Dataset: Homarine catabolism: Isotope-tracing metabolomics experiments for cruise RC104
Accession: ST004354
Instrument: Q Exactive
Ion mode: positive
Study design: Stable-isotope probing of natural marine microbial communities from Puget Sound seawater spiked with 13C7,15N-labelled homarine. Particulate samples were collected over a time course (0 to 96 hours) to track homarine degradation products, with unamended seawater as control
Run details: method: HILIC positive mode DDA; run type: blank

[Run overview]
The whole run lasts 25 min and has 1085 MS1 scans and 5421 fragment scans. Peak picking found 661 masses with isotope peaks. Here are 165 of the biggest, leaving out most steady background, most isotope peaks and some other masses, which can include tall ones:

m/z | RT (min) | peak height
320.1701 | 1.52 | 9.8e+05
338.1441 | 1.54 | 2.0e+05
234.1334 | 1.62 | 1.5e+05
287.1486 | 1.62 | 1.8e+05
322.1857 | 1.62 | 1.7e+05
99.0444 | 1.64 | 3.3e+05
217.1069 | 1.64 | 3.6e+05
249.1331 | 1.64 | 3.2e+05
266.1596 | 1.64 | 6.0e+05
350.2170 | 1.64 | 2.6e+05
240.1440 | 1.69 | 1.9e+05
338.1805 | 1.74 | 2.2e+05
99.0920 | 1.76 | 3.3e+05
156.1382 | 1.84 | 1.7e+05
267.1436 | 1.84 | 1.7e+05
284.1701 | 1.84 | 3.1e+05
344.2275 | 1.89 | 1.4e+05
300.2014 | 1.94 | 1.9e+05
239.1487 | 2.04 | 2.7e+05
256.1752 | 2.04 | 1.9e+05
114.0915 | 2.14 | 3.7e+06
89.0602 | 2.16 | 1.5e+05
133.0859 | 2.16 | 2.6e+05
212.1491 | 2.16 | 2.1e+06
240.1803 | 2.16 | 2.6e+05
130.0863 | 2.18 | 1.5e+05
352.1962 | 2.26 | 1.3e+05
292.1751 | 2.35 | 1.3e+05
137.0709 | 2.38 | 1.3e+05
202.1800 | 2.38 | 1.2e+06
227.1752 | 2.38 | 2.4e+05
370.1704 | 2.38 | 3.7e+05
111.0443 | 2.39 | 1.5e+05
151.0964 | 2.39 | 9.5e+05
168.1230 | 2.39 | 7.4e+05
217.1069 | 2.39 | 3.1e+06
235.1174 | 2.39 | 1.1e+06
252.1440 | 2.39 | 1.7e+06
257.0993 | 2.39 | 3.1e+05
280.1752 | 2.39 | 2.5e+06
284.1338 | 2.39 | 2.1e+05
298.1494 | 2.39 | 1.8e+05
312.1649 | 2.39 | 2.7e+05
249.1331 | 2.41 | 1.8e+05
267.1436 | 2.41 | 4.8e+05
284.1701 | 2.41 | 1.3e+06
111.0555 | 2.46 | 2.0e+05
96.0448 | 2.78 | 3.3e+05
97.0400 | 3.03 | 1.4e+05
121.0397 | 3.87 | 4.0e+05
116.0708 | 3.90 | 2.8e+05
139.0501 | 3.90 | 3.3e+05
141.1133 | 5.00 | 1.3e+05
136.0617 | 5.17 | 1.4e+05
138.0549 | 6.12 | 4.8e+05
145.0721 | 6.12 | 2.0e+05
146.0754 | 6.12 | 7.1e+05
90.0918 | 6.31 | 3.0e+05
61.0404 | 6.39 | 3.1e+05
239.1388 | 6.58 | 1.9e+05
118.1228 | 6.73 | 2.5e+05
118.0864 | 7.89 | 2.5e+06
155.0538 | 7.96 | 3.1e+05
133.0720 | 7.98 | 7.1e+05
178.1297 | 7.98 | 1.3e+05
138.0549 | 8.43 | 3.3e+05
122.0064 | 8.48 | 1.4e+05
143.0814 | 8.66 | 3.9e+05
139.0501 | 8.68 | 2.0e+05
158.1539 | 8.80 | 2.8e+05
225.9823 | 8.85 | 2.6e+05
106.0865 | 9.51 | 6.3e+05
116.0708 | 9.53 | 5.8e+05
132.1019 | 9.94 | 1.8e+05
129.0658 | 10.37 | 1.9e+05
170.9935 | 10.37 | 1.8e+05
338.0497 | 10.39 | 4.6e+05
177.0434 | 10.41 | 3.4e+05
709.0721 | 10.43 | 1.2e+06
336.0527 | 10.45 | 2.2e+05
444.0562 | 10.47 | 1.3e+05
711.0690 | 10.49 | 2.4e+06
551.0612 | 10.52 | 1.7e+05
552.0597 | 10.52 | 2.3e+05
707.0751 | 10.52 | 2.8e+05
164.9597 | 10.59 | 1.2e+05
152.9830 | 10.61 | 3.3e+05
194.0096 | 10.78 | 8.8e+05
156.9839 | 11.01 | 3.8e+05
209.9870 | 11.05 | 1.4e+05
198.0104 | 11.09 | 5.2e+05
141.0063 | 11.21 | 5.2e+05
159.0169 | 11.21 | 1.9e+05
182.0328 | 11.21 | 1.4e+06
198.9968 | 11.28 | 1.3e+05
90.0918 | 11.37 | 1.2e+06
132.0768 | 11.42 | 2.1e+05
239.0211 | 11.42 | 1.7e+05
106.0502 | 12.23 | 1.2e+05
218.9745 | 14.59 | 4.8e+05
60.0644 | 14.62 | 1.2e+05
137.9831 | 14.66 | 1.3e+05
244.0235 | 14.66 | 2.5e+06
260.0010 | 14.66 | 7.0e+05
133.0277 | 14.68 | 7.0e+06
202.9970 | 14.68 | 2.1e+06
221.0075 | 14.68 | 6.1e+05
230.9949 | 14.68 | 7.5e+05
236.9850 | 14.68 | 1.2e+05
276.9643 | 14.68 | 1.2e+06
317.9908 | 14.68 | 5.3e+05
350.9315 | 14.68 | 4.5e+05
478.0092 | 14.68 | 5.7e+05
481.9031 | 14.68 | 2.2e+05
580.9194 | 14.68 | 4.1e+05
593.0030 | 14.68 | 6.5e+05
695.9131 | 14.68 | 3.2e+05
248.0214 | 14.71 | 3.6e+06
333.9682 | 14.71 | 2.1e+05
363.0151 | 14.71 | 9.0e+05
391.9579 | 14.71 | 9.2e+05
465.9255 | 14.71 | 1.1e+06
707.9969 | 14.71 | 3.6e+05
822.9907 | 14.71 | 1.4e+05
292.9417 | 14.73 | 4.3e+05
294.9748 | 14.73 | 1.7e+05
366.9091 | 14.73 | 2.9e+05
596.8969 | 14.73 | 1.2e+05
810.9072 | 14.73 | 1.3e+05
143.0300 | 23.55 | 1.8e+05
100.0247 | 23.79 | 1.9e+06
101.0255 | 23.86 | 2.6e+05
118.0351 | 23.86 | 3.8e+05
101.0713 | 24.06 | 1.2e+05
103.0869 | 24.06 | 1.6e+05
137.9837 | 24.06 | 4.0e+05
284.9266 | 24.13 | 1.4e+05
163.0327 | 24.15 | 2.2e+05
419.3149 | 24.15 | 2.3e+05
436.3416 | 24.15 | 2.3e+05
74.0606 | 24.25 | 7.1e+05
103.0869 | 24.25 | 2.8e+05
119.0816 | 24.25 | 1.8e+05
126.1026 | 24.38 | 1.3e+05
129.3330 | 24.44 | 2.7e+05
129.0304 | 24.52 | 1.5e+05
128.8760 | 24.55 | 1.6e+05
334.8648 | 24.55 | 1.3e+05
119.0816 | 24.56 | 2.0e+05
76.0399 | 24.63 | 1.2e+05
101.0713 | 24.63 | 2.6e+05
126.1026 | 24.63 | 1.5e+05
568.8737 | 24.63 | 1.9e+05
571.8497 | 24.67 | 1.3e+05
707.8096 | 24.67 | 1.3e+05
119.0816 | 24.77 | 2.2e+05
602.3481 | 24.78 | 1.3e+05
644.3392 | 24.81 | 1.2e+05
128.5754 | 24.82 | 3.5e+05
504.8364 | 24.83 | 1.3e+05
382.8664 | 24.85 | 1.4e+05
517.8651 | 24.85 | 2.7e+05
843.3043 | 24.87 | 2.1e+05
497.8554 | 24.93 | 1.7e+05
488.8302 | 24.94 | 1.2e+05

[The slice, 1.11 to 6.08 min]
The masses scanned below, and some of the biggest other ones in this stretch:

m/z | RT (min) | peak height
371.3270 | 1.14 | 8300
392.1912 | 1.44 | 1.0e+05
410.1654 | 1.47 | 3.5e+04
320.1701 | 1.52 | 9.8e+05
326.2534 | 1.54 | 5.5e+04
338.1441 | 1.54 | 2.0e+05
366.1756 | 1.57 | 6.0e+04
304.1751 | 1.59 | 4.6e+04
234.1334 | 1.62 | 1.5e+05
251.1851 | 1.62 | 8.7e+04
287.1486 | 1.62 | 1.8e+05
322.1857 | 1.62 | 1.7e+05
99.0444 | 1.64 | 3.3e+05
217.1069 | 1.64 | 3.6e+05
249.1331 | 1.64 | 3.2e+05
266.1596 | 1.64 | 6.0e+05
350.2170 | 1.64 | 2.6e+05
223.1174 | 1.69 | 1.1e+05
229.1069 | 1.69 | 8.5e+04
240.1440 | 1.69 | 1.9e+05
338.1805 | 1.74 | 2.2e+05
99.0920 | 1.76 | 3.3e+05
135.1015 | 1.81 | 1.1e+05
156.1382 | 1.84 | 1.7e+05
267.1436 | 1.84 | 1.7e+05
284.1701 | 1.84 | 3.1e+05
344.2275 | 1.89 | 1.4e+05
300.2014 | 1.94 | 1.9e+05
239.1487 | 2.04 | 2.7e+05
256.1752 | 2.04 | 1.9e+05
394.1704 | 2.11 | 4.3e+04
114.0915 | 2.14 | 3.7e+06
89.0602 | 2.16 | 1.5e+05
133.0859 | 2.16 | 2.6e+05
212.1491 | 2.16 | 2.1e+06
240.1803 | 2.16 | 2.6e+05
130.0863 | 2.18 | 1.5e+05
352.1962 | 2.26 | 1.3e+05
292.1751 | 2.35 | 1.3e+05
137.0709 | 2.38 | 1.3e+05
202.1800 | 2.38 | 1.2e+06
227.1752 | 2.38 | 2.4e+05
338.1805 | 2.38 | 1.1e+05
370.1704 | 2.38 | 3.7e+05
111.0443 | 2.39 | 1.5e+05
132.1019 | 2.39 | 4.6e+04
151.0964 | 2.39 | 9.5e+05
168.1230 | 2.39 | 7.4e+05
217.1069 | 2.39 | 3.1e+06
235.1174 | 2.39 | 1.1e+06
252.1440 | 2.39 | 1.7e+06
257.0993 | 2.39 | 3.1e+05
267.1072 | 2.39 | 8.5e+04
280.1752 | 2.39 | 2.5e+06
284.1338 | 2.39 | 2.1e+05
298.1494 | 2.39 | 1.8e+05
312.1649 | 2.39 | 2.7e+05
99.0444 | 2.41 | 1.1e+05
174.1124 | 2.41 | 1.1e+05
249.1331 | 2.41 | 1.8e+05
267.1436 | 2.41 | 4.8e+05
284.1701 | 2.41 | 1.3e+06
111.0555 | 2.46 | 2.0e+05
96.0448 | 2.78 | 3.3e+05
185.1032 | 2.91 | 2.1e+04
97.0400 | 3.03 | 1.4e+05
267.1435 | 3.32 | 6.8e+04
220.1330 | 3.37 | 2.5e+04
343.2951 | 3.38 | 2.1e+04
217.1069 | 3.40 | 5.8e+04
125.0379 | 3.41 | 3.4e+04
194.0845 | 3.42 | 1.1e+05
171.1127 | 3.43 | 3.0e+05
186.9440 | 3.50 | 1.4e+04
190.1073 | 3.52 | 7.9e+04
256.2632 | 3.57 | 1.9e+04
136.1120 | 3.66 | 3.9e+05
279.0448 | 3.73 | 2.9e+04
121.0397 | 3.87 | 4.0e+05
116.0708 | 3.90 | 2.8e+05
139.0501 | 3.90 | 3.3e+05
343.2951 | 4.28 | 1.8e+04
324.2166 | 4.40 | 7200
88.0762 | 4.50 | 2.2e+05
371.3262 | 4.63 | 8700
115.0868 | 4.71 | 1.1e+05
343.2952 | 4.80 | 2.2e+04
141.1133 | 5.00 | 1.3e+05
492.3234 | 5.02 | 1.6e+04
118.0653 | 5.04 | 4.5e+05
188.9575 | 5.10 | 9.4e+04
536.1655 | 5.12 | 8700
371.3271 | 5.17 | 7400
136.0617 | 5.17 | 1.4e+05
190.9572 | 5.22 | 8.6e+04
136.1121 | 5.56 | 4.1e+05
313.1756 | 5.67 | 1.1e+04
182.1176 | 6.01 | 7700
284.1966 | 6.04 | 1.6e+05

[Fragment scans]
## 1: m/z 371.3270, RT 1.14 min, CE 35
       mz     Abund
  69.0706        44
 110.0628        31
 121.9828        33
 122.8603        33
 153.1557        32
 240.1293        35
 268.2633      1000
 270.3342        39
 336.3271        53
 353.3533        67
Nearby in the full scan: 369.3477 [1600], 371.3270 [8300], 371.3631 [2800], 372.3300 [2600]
Ion formula C21H43N2O3+; adduct and structure open. This scan alone may not settle the call.
Peak formulas, by exact mass:
268.2633 C17H34NO+
69.0706 C5H9+

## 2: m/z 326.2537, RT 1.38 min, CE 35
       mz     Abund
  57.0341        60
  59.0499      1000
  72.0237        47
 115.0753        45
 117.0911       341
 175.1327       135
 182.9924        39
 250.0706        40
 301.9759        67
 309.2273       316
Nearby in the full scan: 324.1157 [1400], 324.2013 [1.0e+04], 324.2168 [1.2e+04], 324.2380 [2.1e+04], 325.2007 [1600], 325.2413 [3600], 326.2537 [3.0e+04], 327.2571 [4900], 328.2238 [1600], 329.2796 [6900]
Tentatively PPG (5), CC(O)COC(C)COC(C)COC(C)COC(C)CO (C15H32O6, [M+NH4]+).
Peak formulas, by exact mass:
309.2273 C15H33O6+ loss of NH3
175.1327 C9H19O3+
117.0911 C6H13O2+
115.0753 C6H11O2+
59.0499 C3H7O+
57.0341 C3H5O+
Candidates for C15H32O6 [M+NH4]+, with the chance of each:
PPG (5), CC(O)COC(C)COC(C)COC(C)COC(C)CO (70%)
OCCCOCCCOCCCOCCCOCCCO (9%)
CC(O)COCC(C)OC(C)COCC(C)OC(C)CO (3%)
something else (18%)

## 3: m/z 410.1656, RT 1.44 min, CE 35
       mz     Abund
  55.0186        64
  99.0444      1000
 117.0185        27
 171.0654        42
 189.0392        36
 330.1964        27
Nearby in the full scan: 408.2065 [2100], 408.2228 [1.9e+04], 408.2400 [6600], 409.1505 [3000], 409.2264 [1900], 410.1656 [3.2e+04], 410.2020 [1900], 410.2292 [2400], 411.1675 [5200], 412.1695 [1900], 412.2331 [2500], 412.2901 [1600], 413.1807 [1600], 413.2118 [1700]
Ion C16H28NO11+, likely [M+NH4]+ of C16H24O11; structure open.
Peak formulas, by exact mass:
171.0654 C8H11O4+
99.0444 C5H7O2+
55.0186 C3H3O+

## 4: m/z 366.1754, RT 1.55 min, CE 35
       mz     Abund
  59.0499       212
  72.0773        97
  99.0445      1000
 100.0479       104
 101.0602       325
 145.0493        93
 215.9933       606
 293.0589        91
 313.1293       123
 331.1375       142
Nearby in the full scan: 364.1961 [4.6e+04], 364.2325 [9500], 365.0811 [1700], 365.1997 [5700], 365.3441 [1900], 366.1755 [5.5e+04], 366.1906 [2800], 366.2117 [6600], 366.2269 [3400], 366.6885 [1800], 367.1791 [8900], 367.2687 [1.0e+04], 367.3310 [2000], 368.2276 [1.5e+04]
No formula scored well. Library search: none.

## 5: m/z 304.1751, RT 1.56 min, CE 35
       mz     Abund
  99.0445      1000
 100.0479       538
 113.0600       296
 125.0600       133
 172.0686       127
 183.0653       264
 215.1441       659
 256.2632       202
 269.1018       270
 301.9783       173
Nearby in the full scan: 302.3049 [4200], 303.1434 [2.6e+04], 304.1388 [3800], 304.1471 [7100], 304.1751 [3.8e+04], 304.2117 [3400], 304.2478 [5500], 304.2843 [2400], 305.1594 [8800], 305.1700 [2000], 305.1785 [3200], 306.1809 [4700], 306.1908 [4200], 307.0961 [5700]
Best ion formula, uncertain: C14H26NO6+. Much of the strong signal is not assigned to this ion.

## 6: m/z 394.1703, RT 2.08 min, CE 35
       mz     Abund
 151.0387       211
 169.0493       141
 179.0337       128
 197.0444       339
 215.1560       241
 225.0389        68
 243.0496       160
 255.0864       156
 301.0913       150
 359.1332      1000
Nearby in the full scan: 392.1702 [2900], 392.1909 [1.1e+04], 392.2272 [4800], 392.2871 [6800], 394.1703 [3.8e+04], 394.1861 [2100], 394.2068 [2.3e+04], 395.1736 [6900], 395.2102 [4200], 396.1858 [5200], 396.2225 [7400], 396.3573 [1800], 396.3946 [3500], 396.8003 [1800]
Ion C16H28NO10+, likely [M+NH4]+ of C16H24O10; structure open.

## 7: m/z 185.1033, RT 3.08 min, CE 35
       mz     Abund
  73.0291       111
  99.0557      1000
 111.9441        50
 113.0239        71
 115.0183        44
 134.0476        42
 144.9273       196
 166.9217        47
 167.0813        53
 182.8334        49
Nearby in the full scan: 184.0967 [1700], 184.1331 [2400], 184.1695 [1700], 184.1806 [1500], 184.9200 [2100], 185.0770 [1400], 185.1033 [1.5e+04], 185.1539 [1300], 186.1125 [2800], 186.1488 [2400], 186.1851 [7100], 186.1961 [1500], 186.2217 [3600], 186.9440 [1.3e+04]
Ion formula C7H13N4O2+; adduct and structure open. This scan alone may not settle the call.
Peak formulas, by exact mass:
99.0557 C4H7N2O+ loss of C3H6N2O
73.0291 C3H5O2+

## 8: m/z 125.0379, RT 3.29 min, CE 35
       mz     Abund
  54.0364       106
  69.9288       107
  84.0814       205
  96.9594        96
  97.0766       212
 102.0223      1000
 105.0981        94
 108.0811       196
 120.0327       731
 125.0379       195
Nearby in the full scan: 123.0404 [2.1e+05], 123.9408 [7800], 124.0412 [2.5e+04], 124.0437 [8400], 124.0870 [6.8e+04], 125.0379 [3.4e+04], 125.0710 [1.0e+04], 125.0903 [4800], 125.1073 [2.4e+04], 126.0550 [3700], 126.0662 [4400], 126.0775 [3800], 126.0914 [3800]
No formula scored well. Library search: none. The spectrum may be mixed.

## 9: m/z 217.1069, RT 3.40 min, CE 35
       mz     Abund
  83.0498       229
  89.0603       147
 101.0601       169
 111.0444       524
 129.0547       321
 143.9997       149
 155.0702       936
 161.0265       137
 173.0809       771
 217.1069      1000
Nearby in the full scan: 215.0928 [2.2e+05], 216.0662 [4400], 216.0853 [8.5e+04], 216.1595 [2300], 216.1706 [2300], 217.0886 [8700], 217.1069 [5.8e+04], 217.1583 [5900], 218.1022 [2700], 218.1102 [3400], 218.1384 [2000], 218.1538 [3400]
Ion formula C10H17O5+; adduct and structure open.
Peak formulas, by exact mass:
217.1069 precursor
173.0809 C8H13O4+ loss of C2H4O
155.0702 C8H11O3+ loss of C2H6O2
129.0547 C6H9O3+ loss of C4H8O2
111.0444 C6H7O2+
101.0601 C5H9O2+
89.0603 C4H9O2+
83.0498 C5H7O+

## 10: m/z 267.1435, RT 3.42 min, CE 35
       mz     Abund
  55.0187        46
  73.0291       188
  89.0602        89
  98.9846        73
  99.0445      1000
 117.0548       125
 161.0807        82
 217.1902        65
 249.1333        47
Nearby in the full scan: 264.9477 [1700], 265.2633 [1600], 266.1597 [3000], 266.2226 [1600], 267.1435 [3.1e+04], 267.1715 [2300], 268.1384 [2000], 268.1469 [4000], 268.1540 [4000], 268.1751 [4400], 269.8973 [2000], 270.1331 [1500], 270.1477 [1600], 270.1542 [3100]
Ion formula C11H23O7+; adduct and structure open.
Peak formulas, by exact mass:
249.1333 C11H21O6+ loss of H2O
161.0807 C7H13O4+
117.0548 C5H9O3+
99.0445 C5H7O2+
89.0602 C4H9O2+
73.0291 C3H5O2+
55.0187 C3H3O+

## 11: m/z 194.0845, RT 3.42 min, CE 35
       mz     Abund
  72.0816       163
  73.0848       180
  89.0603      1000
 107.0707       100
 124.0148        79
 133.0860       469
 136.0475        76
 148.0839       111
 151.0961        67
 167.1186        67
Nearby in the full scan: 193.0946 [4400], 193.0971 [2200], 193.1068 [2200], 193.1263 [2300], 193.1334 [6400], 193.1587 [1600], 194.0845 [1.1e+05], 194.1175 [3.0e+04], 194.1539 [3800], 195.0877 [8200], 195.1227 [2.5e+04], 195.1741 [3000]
Ion formula C7H16NO3S+; adduct and structure open.
Peak formulas, by exact mass:
133.0860 C6H13O3+ loss of CH3NS
107.0707 C4H11O3+ loss of C3H5NS
89.0603 C4H9O2+
72.0816 C4H10N+

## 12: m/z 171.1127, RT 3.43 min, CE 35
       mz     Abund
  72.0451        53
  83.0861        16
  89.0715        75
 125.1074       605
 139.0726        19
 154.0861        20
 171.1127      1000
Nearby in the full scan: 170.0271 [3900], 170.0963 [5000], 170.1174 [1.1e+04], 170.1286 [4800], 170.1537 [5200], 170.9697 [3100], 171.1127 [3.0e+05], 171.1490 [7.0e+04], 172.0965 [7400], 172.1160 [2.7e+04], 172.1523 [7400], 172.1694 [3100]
Ion C8H15N2O2+, likely [M+H]+ of C8H14N2O2; structure open. Class: Carboxylic acids and derivatives.
Peak formulas, by exact mass:
171.1127 precursor
125.1074 C7H13N2+ loss of CH2O2
89.0715 C3H9N2O+ loss of C5H6O
72.0451 C3H6NO+ loss of C5H9NO

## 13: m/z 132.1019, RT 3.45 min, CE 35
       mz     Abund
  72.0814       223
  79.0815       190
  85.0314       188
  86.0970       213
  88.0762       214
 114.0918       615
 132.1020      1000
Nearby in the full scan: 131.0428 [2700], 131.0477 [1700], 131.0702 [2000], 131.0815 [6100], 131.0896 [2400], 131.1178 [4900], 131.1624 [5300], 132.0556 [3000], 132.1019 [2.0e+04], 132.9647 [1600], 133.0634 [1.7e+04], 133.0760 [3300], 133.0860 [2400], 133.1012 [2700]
Ion formula C6H14NO2+; adduct and structure open.
Peak formulas, by exact mass:
132.1020 precursor
114.0918 C6H12NO+ loss of H2O
88.0762 C4H10NO+ loss of C2H4O
86.0970 C5H12N+ loss of CH2O2
72.0814 C4H10N+ loss of C2H4O2

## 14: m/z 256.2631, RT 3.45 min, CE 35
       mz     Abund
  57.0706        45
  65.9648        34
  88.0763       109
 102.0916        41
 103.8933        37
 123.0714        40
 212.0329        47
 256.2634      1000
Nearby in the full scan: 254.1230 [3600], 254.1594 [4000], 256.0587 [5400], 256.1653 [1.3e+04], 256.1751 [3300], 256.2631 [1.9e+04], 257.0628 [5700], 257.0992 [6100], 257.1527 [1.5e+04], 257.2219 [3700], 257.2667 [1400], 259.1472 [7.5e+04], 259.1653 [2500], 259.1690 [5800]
Ion formula C16H34NO+; adduct and structure open.
Peak formulas, by exact mass:
256.2634 precursor
102.0916 C5H12NO+
88.0763 C4H10NO+
57.0706 C4H9+

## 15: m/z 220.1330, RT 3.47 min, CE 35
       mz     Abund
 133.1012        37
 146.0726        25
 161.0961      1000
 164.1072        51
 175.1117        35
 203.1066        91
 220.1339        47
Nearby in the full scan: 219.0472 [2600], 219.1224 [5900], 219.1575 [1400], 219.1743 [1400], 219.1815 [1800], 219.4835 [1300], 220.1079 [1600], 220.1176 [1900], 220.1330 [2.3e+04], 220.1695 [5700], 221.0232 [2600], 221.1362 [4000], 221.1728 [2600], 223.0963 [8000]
Ion formula C13H18NO2+; adduct and structure open.
Peak formulas, by exact mass:
220.1339 precursor
203.1066 C13H15O2+ loss of NH3
164.1072 C10H14NO+ loss of C3H4O
161.0961 C11H13O+ loss of C2H5NO

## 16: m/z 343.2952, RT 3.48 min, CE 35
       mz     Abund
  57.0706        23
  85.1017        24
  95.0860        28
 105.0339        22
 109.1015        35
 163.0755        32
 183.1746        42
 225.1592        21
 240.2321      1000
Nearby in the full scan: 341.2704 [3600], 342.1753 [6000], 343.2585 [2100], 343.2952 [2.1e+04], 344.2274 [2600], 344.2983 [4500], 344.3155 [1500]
Putatively Lauramidopropyl betaine (C19H39N2O3, [M]+): CCCCCCCCCCCC(=O)NCCC[N+](C)(C)CC(=O)O Branching and double-bond position are not determined by this spectrum.
Peak formulas, by exact mass:
240.2321 C15H30NO+
109.1015 C8H13+
95.0860 C7H11+
85.1017 C6H13+
57.0706 C4H9+

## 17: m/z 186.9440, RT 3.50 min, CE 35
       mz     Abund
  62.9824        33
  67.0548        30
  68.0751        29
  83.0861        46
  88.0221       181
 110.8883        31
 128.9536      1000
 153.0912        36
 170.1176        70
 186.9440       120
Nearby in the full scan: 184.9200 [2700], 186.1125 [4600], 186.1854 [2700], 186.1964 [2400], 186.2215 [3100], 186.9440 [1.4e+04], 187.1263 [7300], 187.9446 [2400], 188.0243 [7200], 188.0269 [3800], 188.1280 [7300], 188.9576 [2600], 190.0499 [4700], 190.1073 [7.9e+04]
Reads as inorganic or metal-containing ion.

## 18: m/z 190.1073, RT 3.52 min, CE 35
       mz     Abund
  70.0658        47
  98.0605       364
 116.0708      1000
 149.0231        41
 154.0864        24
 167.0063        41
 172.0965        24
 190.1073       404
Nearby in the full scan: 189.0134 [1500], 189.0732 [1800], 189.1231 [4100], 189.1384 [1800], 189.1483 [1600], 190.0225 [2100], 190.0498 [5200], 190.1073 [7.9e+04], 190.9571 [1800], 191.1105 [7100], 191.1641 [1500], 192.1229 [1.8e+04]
Ion formula C8H16NO4+; adduct and structure open.
Peak formulas, by exact mass:
190.1073 precursor
116.0708 C5H10NO2+ loss of C3H6O2
98.0605 C5H8NO+ loss of C3H8O3
70.0658 C4H8N+

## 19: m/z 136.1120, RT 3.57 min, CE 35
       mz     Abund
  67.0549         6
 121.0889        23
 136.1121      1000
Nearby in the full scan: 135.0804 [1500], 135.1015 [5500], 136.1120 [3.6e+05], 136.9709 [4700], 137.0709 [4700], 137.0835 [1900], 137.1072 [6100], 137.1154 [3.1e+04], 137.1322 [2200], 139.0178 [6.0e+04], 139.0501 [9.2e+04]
Ion formula C9H14N+; adduct and structure open.
Peak formulas, by exact mass:
136.1121 precursor
121.0889 C8H11N+•
67.0549 C5H7+ loss of C4H7N

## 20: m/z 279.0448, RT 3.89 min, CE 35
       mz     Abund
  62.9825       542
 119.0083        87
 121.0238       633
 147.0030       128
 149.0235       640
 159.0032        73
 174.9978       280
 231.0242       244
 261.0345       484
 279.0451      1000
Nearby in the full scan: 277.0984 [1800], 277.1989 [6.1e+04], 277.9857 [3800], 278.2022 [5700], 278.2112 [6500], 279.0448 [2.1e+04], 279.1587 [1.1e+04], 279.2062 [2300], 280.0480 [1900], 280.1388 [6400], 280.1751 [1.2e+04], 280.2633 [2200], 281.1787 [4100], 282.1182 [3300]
Losses from the precursor: H2O to 261.0345, C5H8O4 to 147.0030. No formula scored well. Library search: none.

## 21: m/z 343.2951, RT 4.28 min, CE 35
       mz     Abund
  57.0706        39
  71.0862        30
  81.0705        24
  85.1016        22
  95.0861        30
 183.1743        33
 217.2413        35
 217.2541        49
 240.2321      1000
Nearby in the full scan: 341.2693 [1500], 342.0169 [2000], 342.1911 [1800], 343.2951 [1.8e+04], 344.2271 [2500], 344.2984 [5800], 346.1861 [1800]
Lauramidopropyl betaine, C19H38N2O3, [M+H]+, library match (level 2). SMILES CCCCCCCCCCCC(=O)NCCC[N+](C)(C)CC(=O)[O-] The spectrum does not place double bonds or branches.
Peak formulas, by exact mass:
240.2321 C15H30NO+
183.1743 C12H23O+
95.0861 C7H11+
85.1016 C6H13+
81.0705 C6H9+
71.0862 C5H11+
57.0706 C4H9+

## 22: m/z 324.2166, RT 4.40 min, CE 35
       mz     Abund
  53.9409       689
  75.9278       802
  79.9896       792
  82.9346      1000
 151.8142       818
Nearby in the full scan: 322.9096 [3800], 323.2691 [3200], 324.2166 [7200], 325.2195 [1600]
Best ion formula, uncertain: C18H30NO4+.

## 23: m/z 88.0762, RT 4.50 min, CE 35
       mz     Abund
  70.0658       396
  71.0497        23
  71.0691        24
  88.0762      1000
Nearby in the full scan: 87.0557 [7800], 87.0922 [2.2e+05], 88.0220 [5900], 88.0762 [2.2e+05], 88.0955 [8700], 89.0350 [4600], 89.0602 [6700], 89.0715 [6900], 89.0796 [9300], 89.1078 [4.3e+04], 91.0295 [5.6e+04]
Ion formula C4H10NO+; adduct and structure open.
Peak formulas, by exact mass:
88.0762 precursor
71.0497 C4H7O+ loss of NH3
70.0658 C4H8N+ loss of H2O
Candidates for C4H9NO [M+H]+, with the chance of each:
3-methylazetidin-2-ol, CC1CNC1O (7%)
3-aminobut-3-en-2-ol, C=C(N)C(C)O (7%)
2-(1-Aziridinyl)ethanol, OCCN1CC1 (6%)
2-aminobut-3-en-2-ol, C=CC(C)(N)O (4%)
something else (76%)

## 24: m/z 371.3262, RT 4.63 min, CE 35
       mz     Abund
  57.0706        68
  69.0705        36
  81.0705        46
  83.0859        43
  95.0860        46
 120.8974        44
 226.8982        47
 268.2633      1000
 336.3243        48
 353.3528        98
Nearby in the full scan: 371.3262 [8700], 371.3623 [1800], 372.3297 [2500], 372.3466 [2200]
Ion formula C21H43N2O3+; adduct and structure open.
Peak formulas, by exact mass:
268.2633 C17H34NO+
95.0860 C7H11+
83.0859 C6H11+
81.0705 C6H9+
57.0706 C4H9+

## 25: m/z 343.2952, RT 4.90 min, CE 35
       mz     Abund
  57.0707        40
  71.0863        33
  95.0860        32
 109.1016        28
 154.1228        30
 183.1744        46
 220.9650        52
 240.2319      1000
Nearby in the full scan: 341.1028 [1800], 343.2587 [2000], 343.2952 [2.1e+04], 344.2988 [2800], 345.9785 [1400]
Ion formula C19H39N2O3+; adduct and structure open.
Peak formulas, by exact mass:
240.2319 C15H30NO+
183.1744 C12H23O+
57.0707 C4H9+

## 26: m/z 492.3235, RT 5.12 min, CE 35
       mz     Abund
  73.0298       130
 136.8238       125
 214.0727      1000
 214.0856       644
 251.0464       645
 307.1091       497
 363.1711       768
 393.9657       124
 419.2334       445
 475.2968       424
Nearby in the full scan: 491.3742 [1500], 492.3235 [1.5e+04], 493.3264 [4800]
Ion formula C28H47NO4P+; adduct and structure open. This scan alone may not settle the call.

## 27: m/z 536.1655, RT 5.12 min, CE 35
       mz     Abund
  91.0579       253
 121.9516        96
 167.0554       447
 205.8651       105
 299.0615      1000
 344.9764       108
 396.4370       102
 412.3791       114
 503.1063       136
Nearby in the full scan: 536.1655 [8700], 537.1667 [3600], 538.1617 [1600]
Reads as siloxane background ion.

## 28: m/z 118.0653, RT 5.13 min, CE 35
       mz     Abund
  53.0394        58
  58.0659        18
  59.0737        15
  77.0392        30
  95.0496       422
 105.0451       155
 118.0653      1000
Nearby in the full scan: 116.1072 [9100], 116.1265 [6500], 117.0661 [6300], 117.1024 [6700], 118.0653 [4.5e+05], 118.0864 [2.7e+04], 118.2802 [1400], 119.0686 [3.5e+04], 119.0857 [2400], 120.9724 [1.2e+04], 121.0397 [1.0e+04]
Best ion formula, uncertain: C8H8N+.

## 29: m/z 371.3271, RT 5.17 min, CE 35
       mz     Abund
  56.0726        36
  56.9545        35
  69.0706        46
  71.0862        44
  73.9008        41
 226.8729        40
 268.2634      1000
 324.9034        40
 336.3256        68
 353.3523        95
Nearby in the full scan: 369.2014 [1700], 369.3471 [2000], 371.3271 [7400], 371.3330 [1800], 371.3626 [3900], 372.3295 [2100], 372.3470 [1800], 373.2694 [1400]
Ion formula C21H43N2O3+; adduct and structure open. This scan alone may not settle the call.
Peak formulas, by exact mass:
268.2634 C17H34NO+
71.0862 C5H11+
69.0706 C5H9+

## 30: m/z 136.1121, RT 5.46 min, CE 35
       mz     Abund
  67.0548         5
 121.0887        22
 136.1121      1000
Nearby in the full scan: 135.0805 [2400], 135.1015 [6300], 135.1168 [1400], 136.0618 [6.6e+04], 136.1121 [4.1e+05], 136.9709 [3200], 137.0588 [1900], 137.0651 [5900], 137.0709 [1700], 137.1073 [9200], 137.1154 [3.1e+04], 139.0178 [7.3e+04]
Ion formula C9H14N+; adduct and structure open.
Peak formulas, by exact mass:
136.1121 precursor
121.0887 C8H11N+•
67.0548 C5H7+ loss of C4H7N

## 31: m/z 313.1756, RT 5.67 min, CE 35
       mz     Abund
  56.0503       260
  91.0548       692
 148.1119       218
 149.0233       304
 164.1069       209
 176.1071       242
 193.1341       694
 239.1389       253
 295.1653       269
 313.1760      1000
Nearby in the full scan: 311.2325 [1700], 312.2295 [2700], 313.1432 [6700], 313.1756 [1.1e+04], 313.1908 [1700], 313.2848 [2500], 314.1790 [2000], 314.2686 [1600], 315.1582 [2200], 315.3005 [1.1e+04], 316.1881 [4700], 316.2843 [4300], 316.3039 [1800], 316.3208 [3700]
Best ion formula, uncertain: C15H25N2O5+.
Peak formulas, by exact mass:
313.1760 precursor
295.1653 C15H23N2O4+ loss of H2O
239.1389 C12H19N2O3+ loss of C3H6O2
193.1341 C11H17N2O+
176.1071 C11H14NO+
164.1069 C10H14NO+
149.0233 C8H5O3+
148.1119 C10H14N+
91.0548 C7H7+
56.0503 C3H6N+

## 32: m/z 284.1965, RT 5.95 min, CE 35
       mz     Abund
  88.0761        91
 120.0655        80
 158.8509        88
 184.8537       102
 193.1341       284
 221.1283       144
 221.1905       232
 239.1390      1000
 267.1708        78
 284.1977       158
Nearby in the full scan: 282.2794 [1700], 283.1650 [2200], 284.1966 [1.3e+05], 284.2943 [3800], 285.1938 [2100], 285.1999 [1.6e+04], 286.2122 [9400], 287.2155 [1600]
Best ion formula, uncertain: C14H26N3O3+.
Peak formulas, by exact mass:
284.1977 precursor
267.1708 C14H23N2O3+ loss of NH3
239.1390 C12H19N2O3+ loss of C2H7N
221.1283 C12H17N2O2+
193.1341 C11H17N2O+ loss of C3H9NO2
120.0655 C4H10NO3+
88.0761 C4H10NO+

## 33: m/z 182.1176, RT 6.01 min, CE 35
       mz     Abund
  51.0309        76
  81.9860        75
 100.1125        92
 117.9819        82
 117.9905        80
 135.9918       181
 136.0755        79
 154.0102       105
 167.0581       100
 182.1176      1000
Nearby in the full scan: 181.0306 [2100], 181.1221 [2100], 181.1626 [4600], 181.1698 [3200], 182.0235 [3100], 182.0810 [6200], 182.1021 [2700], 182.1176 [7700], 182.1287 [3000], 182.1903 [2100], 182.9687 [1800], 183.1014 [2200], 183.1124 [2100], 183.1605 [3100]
Best ion formula, uncertain: C10H16NO2+. The spectrum may be mixed.

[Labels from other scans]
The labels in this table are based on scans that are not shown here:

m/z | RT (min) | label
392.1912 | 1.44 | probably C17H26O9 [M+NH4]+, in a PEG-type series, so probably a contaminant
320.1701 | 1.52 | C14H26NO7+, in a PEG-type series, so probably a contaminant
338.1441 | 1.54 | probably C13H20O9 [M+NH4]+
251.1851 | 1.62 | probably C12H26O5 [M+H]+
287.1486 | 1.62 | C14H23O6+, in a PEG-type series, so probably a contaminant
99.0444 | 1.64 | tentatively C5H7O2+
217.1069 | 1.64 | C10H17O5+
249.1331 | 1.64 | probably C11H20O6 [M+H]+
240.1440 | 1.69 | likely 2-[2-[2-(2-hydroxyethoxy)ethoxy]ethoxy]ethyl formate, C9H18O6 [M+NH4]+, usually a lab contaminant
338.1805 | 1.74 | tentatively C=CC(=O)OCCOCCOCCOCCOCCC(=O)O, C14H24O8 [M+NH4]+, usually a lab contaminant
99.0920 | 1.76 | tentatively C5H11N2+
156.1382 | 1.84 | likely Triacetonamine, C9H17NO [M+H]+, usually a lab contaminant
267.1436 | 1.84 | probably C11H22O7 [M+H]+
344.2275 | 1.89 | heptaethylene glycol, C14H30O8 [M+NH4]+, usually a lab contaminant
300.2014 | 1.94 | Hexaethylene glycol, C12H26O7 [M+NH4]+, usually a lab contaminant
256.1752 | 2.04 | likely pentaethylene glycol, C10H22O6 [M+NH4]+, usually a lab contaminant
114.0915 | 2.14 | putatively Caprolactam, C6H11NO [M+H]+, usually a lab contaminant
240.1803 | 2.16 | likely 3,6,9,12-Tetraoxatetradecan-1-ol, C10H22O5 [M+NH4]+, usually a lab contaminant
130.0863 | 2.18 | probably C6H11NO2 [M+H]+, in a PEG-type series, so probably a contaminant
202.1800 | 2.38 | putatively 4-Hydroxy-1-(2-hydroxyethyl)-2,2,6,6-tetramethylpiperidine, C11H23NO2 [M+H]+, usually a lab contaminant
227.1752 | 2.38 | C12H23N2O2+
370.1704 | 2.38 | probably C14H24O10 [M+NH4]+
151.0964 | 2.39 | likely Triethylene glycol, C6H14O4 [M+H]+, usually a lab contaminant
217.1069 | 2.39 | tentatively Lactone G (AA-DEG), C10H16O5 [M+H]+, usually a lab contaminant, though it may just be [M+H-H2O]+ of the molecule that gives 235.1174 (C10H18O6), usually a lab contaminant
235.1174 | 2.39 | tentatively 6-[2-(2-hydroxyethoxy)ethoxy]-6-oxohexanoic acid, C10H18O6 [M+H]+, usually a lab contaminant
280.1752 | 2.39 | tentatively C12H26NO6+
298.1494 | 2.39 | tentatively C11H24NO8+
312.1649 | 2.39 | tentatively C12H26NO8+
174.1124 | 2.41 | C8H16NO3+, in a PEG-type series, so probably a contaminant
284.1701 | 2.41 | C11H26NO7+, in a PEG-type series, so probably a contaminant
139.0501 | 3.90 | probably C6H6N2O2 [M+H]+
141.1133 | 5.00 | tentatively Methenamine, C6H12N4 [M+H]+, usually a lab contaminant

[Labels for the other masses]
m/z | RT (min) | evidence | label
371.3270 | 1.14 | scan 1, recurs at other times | probably C21H43N2O3+ (perhaps background, or a peak's tail)
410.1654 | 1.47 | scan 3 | probably C16H24O11 [M+NH4]+
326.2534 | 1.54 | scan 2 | tentatively PPG (5), C15H32O6 [M+NH4]+, usually a lab contaminant
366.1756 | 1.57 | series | probably a PEG-type polymer or detergent, one of a series with steps of C2H4O
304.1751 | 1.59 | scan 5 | tentatively C14H26NO6+ (the spectrum may be mixed)
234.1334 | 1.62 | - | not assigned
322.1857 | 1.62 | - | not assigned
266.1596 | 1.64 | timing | probably [M+NH4]+ of the molecule that gives 249.1331 (C11H20O6)
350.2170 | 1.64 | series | probably a PEG-type polymer or detergent, one of a series with steps of C2H4O
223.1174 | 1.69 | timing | probably [M+H]+ of the molecule that gives 240.1440 (C9H18O6), usually a lab contaminant
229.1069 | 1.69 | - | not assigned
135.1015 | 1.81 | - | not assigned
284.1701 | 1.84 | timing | probably [M+NH4]+ of the molecule that gives 267.1436 (C11H22O7)
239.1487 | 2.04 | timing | probably [M+H]+ of the molecule that gives 256.1752 (likely pentaethylene glycol), usually a lab contaminant
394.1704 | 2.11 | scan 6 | probably C16H24O10 [M+NH4]+
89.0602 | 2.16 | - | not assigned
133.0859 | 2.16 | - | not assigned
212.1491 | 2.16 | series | probably a PEG-type polymer or detergent, one of a series with steps of C2H4O
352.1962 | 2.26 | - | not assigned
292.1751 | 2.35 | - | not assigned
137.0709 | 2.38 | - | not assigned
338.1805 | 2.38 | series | probably a PEG-type polymer or detergent, one of a series with steps of C2H4O
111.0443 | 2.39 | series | probably a PEG-type polymer or detergent, one of a series with steps of C2H4O
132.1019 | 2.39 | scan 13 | C6H14NO2+
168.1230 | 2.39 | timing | probably [M+NH4]+ of the molecule that gives 151.0964 (likely Triethylene glycol), usually a lab contaminant
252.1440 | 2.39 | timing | probably [M+NH4]+ of the molecule that gives 235.1174 (C10H18O6), usually a lab contaminant
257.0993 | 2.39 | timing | probably [M+Na]+ of the molecule that gives 235.1174 (C10H18O6), usually a lab contaminant
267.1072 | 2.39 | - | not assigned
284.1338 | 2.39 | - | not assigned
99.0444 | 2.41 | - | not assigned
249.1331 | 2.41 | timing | probably [M+H-H2O]+ of the molecule that gives 284.1701 (C11H22O7), in a PEG-type series, so probably a contaminant
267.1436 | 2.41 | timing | probably [M+H]+ of the molecule that gives 284.1701 (C11H22O7), in a PEG-type series, so probably a contaminant
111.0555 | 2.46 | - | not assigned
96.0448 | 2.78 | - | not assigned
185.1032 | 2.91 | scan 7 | probably C7H13N4O2+
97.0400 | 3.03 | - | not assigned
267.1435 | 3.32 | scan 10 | C11H23O7+
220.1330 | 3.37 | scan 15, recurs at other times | C13H18NO2+ (perhaps background, or a peak's tail)
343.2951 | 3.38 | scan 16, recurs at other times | putatively Lauramidopropyl betaine or an isomer, C19H39N2O3 [M]+, usually a lab contaminant (perhaps background, or a peak's tail)
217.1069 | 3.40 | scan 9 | C10H17O5+
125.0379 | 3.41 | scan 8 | not assigned
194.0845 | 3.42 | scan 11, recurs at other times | C7H16NO3S+ (perhaps background, or a peak's tail)
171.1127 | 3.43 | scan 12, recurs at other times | probably C8H14N2O2 [M+H]+ (perhaps background, or a peak's tail)
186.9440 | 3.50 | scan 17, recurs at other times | probably an inorganic or metal-containing ion (perhaps background, or a peak's tail)
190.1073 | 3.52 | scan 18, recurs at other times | C8H16NO4+ (perhaps background, or a peak's tail)
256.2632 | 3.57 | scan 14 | C16H34NO+
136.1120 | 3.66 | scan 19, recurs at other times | C9H14N+ (perhaps background, or a peak's tail)
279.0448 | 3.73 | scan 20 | not assigned
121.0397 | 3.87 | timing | probably [M+H-H2O]+ of the molecule that gives 139.0501 (C6H6N2O2)
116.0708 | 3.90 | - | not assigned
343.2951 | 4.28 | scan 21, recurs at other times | putatively Lauramidopropyl betaine or an isomer, C19H38N2O3 [M+H]+, usually a lab contaminant (perhaps background, or a peak's tail)
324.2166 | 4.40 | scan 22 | tentatively C18H30NO4+
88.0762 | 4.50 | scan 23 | C4H10NO+
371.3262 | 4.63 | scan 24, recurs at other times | C21H43N2O3+ (perhaps background, or a peak's tail)
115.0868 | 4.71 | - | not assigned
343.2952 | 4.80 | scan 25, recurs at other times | C19H39N2O3+ (perhaps background, or a peak's tail)
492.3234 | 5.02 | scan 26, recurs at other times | probably C28H47NO4P+ (perhaps background, or a peak's tail)
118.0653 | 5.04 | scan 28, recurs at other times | tentatively C8H8N+ (perhaps background, or a peak's tail)
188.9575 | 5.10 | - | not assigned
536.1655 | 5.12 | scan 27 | probably a siloxane background ion
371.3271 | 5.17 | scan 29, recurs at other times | probably C21H43N2O3+ (perhaps background, or a peak's tail)
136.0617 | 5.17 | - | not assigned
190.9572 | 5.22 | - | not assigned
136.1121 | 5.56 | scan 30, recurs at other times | C9H14N+ (perhaps background, or a peak's tail)
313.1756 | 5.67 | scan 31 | tentatively C15H25N2O5+
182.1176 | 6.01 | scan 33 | tentatively C10H16NO2+ (the spectrum may be mixed)
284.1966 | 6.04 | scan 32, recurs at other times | tentatively C14H26N3O3+ (perhaps background, or a peak's tail)

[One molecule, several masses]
- At 1.64 min, 2 masses probably come from one molecule, C11H20O6: 249.1331 [M+H]+ and 266.1596 [M+NH4]+.
- At 1.69 min, 2 masses probably come from one molecule, likely 2-[2-[2-(2-hydroxyethoxy)ethoxy]ethoxy]ethyl formate (C9H18O6), usually a lab contaminant: 240.1440 [M+NH4]+ and 223.1174 [M+H]+.
- At 1.84 min, 2 masses probably come from one molecule, C11H22O7: 267.1436 [M+H]+ and 284.1701 [M+NH4]+.
- At 2.04 min, 2 masses probably come from one molecule, likely pentaethylene glycol (C10H22O6), usually a lab contaminant: 256.1752 [M+NH4]+ and 239.1487 [M+H]+.
- At 2.39 min, 2 masses probably come from one molecule, likely Triethylene glycol (C6H14O4), usually a lab contaminant: 151.0964 [M+H]+ and 168.1230 [M+NH4]+.
- At 2.39 min, 3 masses probably come from one molecule, tentatively 6-[2-(2-hydroxyethoxy)ethoxy]-6-oxohexanoic acid (C10H18O6), usually a lab contaminant: 235.1174 [M+H]+, 257.0993 [M+Na]+ and 252.1440 [M+NH4]+.
- At 2.41 min, 3 masses probably come from one molecule, C11H22O7, in a PEG-type series, so probably a contaminant: 284.1701 [M+NH4]+, 267.1436 [M+H]+ and 249.1331 [M+H-H2O]+.
- At 3.90 min, 2 masses probably come from one molecule, C6H6N2O2: 139.0501 [M+H]+ and 121.0397 [M+H-H2O]+.